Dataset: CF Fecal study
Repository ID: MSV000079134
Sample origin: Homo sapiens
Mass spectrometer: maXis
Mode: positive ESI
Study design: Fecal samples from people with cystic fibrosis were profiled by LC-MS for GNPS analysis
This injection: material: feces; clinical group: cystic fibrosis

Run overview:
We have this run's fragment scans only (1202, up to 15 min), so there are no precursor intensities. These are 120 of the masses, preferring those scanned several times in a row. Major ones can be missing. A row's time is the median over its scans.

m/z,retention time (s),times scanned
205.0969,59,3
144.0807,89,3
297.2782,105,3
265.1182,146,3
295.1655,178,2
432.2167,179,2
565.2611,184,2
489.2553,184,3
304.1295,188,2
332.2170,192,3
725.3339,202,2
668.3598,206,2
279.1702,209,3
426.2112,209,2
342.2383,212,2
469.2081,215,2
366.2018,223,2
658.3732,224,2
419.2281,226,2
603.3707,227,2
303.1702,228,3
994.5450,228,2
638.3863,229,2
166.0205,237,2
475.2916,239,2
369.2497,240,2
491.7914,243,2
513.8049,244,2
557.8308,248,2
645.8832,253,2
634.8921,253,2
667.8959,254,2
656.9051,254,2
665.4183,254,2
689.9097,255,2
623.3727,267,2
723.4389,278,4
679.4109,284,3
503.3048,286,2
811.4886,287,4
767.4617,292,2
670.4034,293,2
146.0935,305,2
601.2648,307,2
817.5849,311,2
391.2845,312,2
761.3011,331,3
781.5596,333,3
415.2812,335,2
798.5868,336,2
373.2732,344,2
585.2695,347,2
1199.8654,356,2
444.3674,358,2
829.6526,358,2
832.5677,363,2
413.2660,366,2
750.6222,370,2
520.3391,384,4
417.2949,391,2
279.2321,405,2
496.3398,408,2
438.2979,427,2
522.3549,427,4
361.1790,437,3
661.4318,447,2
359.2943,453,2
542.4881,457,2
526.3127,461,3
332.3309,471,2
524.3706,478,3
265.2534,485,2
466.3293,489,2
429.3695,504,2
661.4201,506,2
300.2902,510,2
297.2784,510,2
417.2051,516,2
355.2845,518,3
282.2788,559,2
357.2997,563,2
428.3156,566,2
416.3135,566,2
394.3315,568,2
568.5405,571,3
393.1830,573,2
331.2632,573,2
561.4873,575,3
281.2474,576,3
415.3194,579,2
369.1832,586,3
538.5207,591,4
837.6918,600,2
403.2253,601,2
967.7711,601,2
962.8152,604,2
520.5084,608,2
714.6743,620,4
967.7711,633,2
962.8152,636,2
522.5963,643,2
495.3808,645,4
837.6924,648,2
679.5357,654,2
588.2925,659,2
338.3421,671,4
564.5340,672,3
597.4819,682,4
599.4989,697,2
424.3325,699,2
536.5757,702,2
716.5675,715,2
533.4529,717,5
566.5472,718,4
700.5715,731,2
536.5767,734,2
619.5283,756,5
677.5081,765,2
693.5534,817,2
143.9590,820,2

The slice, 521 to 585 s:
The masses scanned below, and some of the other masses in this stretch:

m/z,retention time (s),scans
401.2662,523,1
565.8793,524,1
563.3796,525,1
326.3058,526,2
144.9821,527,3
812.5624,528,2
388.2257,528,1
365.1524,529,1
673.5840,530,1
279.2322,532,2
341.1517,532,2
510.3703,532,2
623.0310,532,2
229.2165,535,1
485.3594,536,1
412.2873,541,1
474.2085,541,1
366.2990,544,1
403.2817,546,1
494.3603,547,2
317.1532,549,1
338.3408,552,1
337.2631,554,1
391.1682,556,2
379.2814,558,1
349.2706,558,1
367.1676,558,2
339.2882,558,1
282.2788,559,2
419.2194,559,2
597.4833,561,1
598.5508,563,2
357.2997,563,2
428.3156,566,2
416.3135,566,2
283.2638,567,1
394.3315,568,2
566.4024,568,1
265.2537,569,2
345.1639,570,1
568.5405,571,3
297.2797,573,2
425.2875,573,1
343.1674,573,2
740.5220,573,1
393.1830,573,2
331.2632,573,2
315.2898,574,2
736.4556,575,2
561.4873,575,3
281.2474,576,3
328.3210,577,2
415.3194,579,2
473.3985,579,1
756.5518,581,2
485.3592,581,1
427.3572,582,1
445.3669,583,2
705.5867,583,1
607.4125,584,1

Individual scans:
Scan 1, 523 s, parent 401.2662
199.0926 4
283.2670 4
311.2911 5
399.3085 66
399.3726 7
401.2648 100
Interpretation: Tentative composition C23H38NaO4+.

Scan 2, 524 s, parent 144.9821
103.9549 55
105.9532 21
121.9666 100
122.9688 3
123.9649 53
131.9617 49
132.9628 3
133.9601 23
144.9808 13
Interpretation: Reads as inorganic or metal-containing ion. Confidence 0.80.

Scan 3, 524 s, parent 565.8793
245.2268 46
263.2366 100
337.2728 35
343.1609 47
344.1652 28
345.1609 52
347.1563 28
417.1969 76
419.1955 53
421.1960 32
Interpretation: No confident match or formula.

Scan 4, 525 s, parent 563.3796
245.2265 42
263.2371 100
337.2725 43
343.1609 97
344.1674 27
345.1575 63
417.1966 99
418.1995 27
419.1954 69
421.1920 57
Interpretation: Not annotated.

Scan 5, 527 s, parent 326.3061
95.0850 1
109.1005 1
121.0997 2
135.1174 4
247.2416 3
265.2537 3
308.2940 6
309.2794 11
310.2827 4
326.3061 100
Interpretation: Composition C20H40NO2+; not identified further. Confidence 1.00. Likely class: Organonitrogen compounds.
Peak assignments:
- m/z 326.3061 C20H40NO2+ precursor
- m/z 309.2794 C20H37O2+ (loss of NH3)
- m/z 308.2940 C20H38NO+ (loss of H2O)
- m/z 265.2537 C18H33O+ (loss of C2H7NO)
- m/z 247.2416 C18H31+
- m/z 135.1174 C10H15+
- m/z 109.1005 C8H13+
- m/z 95.0850 C7H11+

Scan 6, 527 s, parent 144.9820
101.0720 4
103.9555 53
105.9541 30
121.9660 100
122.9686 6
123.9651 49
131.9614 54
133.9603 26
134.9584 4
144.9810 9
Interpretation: Reads as inorganic or metal-containing ion. Confidence 0.80.

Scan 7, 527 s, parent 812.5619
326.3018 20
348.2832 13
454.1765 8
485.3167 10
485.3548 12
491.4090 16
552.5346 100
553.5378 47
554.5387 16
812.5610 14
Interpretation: Ion C41H83NO12P+, likely [M+H]+ of C41H82NO12P; structure open. Confidence 0.79.
Peak assignments:
- m/z 812.5610 C41H83NO12P+ precursor
- m/z 552.5346 C35H70NO3+

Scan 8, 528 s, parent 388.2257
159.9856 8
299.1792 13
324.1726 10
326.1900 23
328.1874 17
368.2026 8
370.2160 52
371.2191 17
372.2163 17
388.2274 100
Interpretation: Neutral losses: H2O to 370.2160.

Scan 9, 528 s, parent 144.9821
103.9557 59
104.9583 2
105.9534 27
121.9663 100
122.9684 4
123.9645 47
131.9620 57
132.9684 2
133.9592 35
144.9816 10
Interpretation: Reads as inorganic or metal-containing ion. Confidence 0.80.

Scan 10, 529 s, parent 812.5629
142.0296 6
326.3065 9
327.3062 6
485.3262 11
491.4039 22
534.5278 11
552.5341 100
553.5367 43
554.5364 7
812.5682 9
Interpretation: Ion C41H83NO12P+, likely [M+H]+ of C41H82NO12P; structure open. Confidence 0.82.
Peak assignments:
- m/z 812.5682 C41H83NO12P+ precursor
- m/z 552.5341 C35H70NO3+
- m/z 485.3262 C23H50O8P+
- m/z 327.3062 C24H39+
- m/z 326.3065 C20H40NO2+

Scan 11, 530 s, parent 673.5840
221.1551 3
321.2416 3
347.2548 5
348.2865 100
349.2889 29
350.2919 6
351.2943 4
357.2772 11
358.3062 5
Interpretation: Composition C40H78N2NaO4+; not identified further. Confidence 0.95.
Peak assignments:
- m/z 358.3062 C22H41NNaO+
- m/z 348.2865 C20H39NNaO2+
- m/z 347.2548 C20H36NaO3+

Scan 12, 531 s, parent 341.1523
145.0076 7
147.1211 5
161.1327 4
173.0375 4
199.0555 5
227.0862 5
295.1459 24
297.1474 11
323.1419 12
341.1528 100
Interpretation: Tentative composition C18H26ClO4+. A better scan would help confirm this.

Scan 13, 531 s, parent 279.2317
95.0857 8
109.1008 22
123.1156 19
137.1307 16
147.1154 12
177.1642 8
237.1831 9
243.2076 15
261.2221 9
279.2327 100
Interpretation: Composition C18H31O2+; not identified further. A better scan would help confirm this.

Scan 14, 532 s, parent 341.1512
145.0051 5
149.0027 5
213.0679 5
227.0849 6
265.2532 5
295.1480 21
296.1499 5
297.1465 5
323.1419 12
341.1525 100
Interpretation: Reads as metal adduct ion. Confidence 0.51.

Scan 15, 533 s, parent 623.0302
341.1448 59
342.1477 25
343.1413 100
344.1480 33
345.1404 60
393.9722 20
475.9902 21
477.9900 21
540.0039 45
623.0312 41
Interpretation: No annotation.

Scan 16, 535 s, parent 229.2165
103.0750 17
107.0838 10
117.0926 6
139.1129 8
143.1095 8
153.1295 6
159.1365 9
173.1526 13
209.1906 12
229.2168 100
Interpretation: Composition C14H29O2+; not identified further. A better scan would help confirm this.

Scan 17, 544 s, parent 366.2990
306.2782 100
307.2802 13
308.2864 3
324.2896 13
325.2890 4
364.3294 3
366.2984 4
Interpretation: Ion C22H40NO3+, likely [M+H]+ of C22H39NO3; structure open. Confidence 0.93.
Peak assignments:
- m/z 366.2984 C22H40NO3+ precursor
- m/z 324.2896 C20H38NO2+ (loss of C2H2O)
- m/z 306.2782 C20H36NO+ (loss of C2H4O2)
Chance of each structure for C22H39NO3 [M+H]+:
- CCCCCC=CCC=CCCCCCCCC(=O)NCCOC(C)=O (in silico) 16%
- other 84%

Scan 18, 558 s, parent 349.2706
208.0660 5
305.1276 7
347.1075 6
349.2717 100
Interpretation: Tentative composition C20H38NaO3+. Another ion of the same compound would help confirm this.

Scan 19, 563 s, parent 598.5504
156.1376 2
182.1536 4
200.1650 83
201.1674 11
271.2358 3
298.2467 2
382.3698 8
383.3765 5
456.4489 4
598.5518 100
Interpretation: Tentative composition C35H72N3O4+. Confidence 0.50.
Peak assignments:
- m/z 598.5518 C35H72N3O4+ precursor
- m/z 382.3698 C24H48NO2+
- m/z 200.1650 C11H22NO2+
- m/z 182.1536 C11H20NO+

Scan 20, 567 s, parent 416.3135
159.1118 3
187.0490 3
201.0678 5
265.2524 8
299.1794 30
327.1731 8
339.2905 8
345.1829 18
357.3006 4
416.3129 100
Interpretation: Tentative composition C26H42NO3+. A better scan would help confirm this.

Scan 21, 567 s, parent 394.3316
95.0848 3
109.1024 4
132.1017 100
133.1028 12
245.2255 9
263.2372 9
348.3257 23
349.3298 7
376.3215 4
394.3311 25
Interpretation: Likely the lipid FA 18:2 amide of leucine (C24H43NO3, [M+H]+). Confidence 0.72.
Peak assignments:
- m/z 394.3311 C24H44NO3+ precursor
- m/z 348.3257 C23H42NO+ (loss of CH2O2)
- m/z 263.2372 C18H31O+
- m/z 245.2255 C18H29+
- m/z 132.1017 C6H14NO2+

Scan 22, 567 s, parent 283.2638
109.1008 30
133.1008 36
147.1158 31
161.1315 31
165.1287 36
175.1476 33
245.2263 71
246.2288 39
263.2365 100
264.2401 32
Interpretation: Composition C18H35O2+; not identified further.

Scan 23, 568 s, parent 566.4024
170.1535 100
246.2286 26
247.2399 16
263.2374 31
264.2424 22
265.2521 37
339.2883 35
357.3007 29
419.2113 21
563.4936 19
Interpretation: No confident match or formula.

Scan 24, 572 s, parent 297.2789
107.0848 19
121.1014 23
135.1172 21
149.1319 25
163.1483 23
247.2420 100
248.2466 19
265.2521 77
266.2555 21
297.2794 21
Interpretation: Ion C19H37O2+, likely [M+H]+ of C19H36O2; structure open. Confidence 0.95.
Peak assignments:
- m/z 297.2794 C19H37O2+ precursor
- m/z 265.2521 C18H33O+ (loss of CH4O)
- m/z 247.2420 C18H31+
- m/z 163.1483 C12H19+
- m/z 149.1319 C11H17+
- m/z 135.1172 C10H15+
- m/z 121.1014 C9H13+
- m/z 107.0848 C8H11+

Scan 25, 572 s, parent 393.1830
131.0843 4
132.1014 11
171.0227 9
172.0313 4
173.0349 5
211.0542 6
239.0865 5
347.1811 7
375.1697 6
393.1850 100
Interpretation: Not annotated.

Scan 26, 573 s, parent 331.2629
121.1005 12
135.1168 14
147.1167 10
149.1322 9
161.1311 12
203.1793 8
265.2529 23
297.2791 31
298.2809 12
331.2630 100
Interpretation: A weak lead: FA 22:5, C22H34O2, [M+H]+. Confidence 0.64.
Peak assignments:
- m/z 331.2630 C22H35O2+ precursor
- m/z 265.2529 C18H33O+ (loss of C4H2O)
- m/z 203.1793 C15H23+
- m/z 149.1322 C11H17+
- m/z 147.1167 C11H15+
- m/z 135.1168 C10H15+
- m/z 121.1005 C9H13+

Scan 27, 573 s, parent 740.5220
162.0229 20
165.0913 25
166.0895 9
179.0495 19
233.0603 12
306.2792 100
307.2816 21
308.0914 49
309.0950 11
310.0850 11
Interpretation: [M+H]+ of C41H74NO8P; a weak lead is LNAPE 18:2/N-18:2, CCCCCC=CCC=CCCCCCCCC(=O)NCCOP(=O)(O)OCC(O)COC(=O)CCCCCCCC=CCC=CCCCCC or something close to it. Confidence 0.58. Likely class: Glycerophospholipids.
Peak assignments:
- m/z 306.2792 C20H36NO+
- m/z 233.0603 C16H9O2+
- m/z 179.0495 C13H7O+
- m/z 165.0913 C10H13O2+

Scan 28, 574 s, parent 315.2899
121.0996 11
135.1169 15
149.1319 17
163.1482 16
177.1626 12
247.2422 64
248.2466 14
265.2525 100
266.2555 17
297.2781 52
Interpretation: Ion C19H39O3+, likely [M+H]+ of C19H38O3; structure open. Confidence 0.99.
Peak assignments:
- m/z 297.2781 C19H37O2+ (loss of H2O)
- m/z 265.2525 C18H33O+
- m/z 247.2422 C18H31+
- m/z 163.1482 C12H19+
- m/z 149.1319 C11H17+
- m/z 135.1169 C10H15+
Chance of each structure for C19H38O3 [M+H]+:
- methyl 10-hydroxyoctadecanoate, CCCCCCCCC(O)CCCCCCCCC(=O)OC 15%
- methyl 11-hydroxyoctadecanoate, CCCCCCCC(O)CCCCCCCCCC(=O)OC 11%
- Methyl 12-hydroxyoctadecanoate, CCCCCCC(O)CCCCCCCCCCC(=O)OC 9%
- methyl 13-hydroxyoctadecanoate, CCCCCC(O)CCCCCCCCCCCC(=O)OC 9%
- methyl (9R)-9-hydroxyoctadecanoate, CCCCCCCCCC(O)CCCCCCCC(=O)OC 9%
- other 47%

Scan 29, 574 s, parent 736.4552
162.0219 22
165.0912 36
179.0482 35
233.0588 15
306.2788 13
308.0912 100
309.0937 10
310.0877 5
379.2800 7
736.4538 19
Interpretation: Ion C39H66N3O8S+, likely [M+H]+ of C39H65N3O8S; structure open. Confidence 0.89.
Peak assignments:
- m/z 736.4538 C39H66N3O8S+ precursor
- m/z 379.2800 C18H39N2O6+
- m/z 306.2788 C20H36NO+
- m/z 165.0912 C10H13O2+
- m/z 162.0219 C5H8NO3S+

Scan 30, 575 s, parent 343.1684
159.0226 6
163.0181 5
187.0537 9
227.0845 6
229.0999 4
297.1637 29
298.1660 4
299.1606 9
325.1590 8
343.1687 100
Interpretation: Neutral losses: H2O to 325.1590, CH2O2 to 297.1637.

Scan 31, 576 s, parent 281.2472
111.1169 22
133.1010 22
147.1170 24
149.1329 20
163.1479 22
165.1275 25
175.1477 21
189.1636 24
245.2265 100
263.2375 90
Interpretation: Ion C18H33O2+, likely [M+H]+ of C18H32O2; structure open. Confidence 0.81.
Peak assignments:
- m/z 263.2375 C18H31O+ (loss of H2O)
- m/z 245.2265 C18H29+ (loss of 2 H2O)
- m/z 165.1275 C11H17O+
- m/z 163.1479 C12H19+
- m/z 149.1329 C11H17+
- m/z 147.1170 C11H15+
- m/z 133.1010 C10H13+
- m/z 111.1169 C8H15+

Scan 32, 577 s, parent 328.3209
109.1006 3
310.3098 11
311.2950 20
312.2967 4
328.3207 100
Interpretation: Ion C20H42NO2+, likely [M+H]+ of C20H41NO2; structure open. Confidence 0.96.
Peak assignments:
- m/z 328.3207 C20H42NO2+ precursor
- m/z 311.2950 C20H39O2+ (loss of NH3)
- m/z 310.3098 C20H40NO+ (loss of H2O)
- m/z 109.1006 C8H13+

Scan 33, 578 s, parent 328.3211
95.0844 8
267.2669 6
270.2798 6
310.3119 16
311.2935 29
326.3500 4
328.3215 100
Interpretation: [M+H]+ of C20H41NO2; a weak lead is NAE 18:0, CCCCCCCCCCCCCCCCCC(=O)NCCO or something close to it. Confidence 0.68. Likely class: Organonitrogen compounds.
Peak assignments:
- m/z 328.3215 C20H42NO2+ precursor
- m/z 311.2935 C20H39O2+ (loss of NH3)
- m/z 310.3119 C20H40NO+ (loss of H2O)
- m/z 270.2798 C17H36NO+ (loss of C3H6O)
- m/z 267.2669 C18H35O+ (loss of C2H7NO)

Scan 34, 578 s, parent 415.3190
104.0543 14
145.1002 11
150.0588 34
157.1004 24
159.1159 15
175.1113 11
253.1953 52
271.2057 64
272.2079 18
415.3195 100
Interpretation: Likely diosgenin, CC1CCC2(OC1)OC1CC3C4CC=C5CC(O)CCC5(C)C4CCC3(C)C1C2C or a close isomer (C27H42O3, [M+H]+). Confidence 0.73.
Peak assignments:
- m/z 415.3195 C27H43O3+ precursor
- m/z 271.2057 C19H27O+
- m/z 253.1953 C19H25+
- m/z 175.1113 C12H15O+
- m/z 159.1159 C12H15+
- m/z 157.1004 C12H13+
- m/z 145.1002 C11H13+
Chance of each structure for C27H42O3 [M+H]+:
- diosgenin, CC1CCC2(OC1)OC1CC3C4CC=C5CC(O)CCC5(C)C4CCC3(C)C1C2C 42%
- CC1CCC2(OC1)OC1CC3C4CC(O)C5CC=CCC5(C)C4CCC3(C)C1C2C 7%
- Pseudodiosgenin, CC1=C(CCC(C)CO)OC2CC3C4CC=C5CC(O)CCC5(C)C4CCC3(C)C12 4%
- other 47%

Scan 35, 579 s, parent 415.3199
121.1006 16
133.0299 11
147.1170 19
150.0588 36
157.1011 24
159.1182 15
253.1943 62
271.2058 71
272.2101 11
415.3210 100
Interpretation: Likely diosgenin, CC1CCC2(OC1)OC1CC3C4CC=C5CC(O)CCC5(C)C4CCC3(C)C1C2C or a close isomer (C27H42O3, [M+H]+). Confidence 0.74.
Peak assignments:
- m/z 415.3210 C27H43O3+ precursor
- m/z 271.2058 C19H27O+
- m/z 253.1943 C19H25+
- m/z 157.1011 C12H13+
- m/z 147.1170 C11H15+
- m/z 121.1006 C9H13+
Chance of each structure for C27H42O3 [M+H]+:
- diosgenin, CC1CCC2(OC1)OC1CC3C4CC=C5CC(O)CCC5(C)C4CCC3(C)C1C2C 42%
- CC1CCC2(OC1)OC1CC3C4CC(O)C5CC=CCC5(C)C4CCC3(C)C1C2C 7%
- Pseudodiosgenin, CC1=C(CCC(C)CO)OC2CC3C4CC=C5CC(O)CCC5(C)C4CCC3(C)C12 4%
- other 47%

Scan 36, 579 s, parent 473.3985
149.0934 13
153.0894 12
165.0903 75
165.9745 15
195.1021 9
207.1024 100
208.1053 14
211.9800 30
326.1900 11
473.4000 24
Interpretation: [M+H]+ of C31H52O3; a weak lead is alpha-TOCHOPHERYL ACETATE, CC(=O)Oc1c(C)c(C)c2c(c1C)CCC(C)(CCCC(C)CCCC(C)CCCC(C)C)O2 or something close to it. A better scan would help confirm this. Confidence 0.51.
Peak assignments:
- m/z 473.4000 C31H53O3+ precursor
- m/z 207.1024 C12H15O3+
- m/z 195.1021 C11H15O3+
- m/z 165.0903 C10H13O2+

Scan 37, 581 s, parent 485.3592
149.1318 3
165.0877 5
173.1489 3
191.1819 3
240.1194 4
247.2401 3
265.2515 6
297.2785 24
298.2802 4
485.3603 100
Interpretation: Ion C29H50NaO4+, likely [M+Na]+ of C29H50O4; structure open. Another ion of the same compound would help confirm this. Confidence 0.77.
Peak assignments:
- m/z 485.3603 C29H50NaO4+ precursor
- m/z 297.2785 C19H37O2+
- m/z 165.0877 C8H14NaO2+
- m/z 149.1318 C11H17+

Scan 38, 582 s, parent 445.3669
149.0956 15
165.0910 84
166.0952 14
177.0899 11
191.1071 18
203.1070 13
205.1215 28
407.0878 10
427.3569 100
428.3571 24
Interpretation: Ion C29H49O3+, likely [M+H]+ of C29H48O3; structure open. Confidence 0.81.
Peak assignments:
- m/z 427.3569 C29H47O2+ (loss of H2O)
- m/z 205.1215 C13H17O2+
- m/z 203.1070 C13H15O2+
- m/z 191.1071 C12H15O2+
- m/z 177.0899 C11H13O2+
- m/z 165.0910 C10H13O2+
- m/z 149.0956 C10H13O+
Chance of each structure for C29H48O3 [M+H]+:
- Cc1c(C)c2c(c(C)c1O)CC(=O)C(C)(CCCC(C)CCCC(C)CCCC(C)C)O2 4%
- Cc1c(C)c2c(c(C)c1O)CCC(C)(CCCC(C)CCCC(C)CCCC(C)C=O)O2 (in silico) 3%
- Cc1c(C)c2c(c(C)c1O)CCC(C)(CCCC(C)CCCC(C)CCCC1(C)CO1)O2 (in silico) 3%
- other 90%

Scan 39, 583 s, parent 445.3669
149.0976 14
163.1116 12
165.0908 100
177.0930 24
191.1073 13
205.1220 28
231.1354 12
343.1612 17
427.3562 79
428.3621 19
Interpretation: Ion C29H49O3+, likely [M+H]+ of C29H48O3; structure open. Confidence 0.81.
Peak assignments:
- m/z 427.3562 C29H47O2+ (loss of H2O)
- m/z 205.1220 C13H17O2+
- m/z 191.1073 C12H15O2+
- m/z 165.0908 C10H13O2+
- m/z 163.1116 C11H15O+
Chance of each structure for C29H48O3 [M+H]+:
- Cc1c(C)c2c(c(C)c1O)CC(=O)C(C)(CCCC(C)CCCC(C)CCCC(C)C)O2 4%
- Cc1c(C)c2c(c(C)c1O)CCC(C)(CCCC(C)CCCC(C)CCCC(C)C=O)O2 (in silico) 3%
- Cc1c(C)c2c(c(C)c1O)CCC(C)(CCCC(C)CCCC(C)CCCC1(C)CO1)O2 (in silico) 3%
- other 90%

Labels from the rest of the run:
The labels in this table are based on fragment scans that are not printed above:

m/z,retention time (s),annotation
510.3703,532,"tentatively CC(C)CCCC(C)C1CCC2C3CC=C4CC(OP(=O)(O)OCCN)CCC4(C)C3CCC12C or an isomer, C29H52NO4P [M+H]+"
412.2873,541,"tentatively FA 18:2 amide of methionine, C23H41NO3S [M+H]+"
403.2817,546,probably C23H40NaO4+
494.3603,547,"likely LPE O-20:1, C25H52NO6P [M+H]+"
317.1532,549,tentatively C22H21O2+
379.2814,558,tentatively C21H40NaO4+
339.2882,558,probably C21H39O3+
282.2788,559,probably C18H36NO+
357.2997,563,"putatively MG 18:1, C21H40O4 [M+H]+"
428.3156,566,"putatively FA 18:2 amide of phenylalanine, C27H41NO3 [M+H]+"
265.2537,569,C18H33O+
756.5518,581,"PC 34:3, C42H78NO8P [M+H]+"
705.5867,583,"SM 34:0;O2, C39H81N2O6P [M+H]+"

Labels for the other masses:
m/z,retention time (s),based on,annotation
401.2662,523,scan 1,tentatively C23H38NaO4+
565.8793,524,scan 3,not assigned
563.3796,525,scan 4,not assigned
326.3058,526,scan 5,C20H40NO2+
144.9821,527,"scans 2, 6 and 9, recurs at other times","probably an inorganic or metal-containing ion (perhaps background, or a peak's tail)"
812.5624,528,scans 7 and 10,probably C41H82NO12P [M+H]+
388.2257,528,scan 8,not assigned
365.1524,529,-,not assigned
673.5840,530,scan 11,C40H78N2NaO4+
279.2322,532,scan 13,probably C18H31O2+
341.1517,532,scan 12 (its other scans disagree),tentatively C18H26ClO4+
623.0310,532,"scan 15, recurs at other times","not assigned (perhaps background, or a peak's tail)"
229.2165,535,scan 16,probably C14H29O2+
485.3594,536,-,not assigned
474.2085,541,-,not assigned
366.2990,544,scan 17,probably C22H39NO3 [M+H]+
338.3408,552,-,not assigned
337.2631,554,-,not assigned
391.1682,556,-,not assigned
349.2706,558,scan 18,tentatively C20H38NaO3+
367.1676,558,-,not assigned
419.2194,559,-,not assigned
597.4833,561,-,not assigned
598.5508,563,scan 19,tentatively C35H72N3O4+
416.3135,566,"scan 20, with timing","tentatively C26H42NO3+, though it may just be [M+Na]+ of the molecule that gives 394.3315 (likely FA 18:2 amide of leucine)"
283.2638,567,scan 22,probably C18H35O2+
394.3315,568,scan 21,"likely FA 18:2 amide of leucine, C24H43NO3 [M+H]+"
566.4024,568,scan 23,not assigned
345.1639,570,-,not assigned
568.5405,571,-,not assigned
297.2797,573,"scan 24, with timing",probably [M+H-H2O]+ of the molecule that gives 315.2898 (C19H38O3)
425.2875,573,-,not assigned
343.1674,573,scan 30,not assigned
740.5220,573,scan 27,"tentatively LNAPE 18:2/N-18:2 or an isomer, C41H74NO8P [M+H]+"
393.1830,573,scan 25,not assigned
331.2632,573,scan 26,"tentatively FA 22:5, C22H34O2 [M+H]+"
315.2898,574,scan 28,probably C19H38O3 [M+H]+
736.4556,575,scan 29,probably C39H65N3O8S [M+H]+
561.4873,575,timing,probably [2M+H]+ of the molecule that gives 281.2474 (C18H32O2)
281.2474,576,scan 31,probably C18H32O2 [M+H]+
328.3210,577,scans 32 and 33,"tentatively NAE 18:0 or an isomer, C20H41NO2 [M+H]+"
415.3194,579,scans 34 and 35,"likely diosgenin or an isomer, C27H42O3 [M+H]+"
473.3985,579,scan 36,"tentatively alpha-TOCHOPHERYL ACETATE or an isomer, C31H52O3 [M+H]+"
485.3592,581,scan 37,probably C29H50O4 [M+Na]+
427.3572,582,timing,probably [M+H-H2O]+ of the molecule that gives 445.3669 (C29H48O3)
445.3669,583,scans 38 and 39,probably C29H48O3 [M+H]+
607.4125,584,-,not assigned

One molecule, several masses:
- At 574 s, 2 masses probably come from one molecule, C19H38O3: 315.2898 [M+H]+ and 297.2797 [M+H-H2O]+.
- At 576 s, 2 masses probably come from one molecule, C18H32O2: 281.2474 [M+H]+ and 561.4873 [2M+H]+.
- At 583 s, 2 masses probably come from one molecule, C29H48O3: 445.3669 [M+H]+ and 427.3572 [M+H-H2O]+.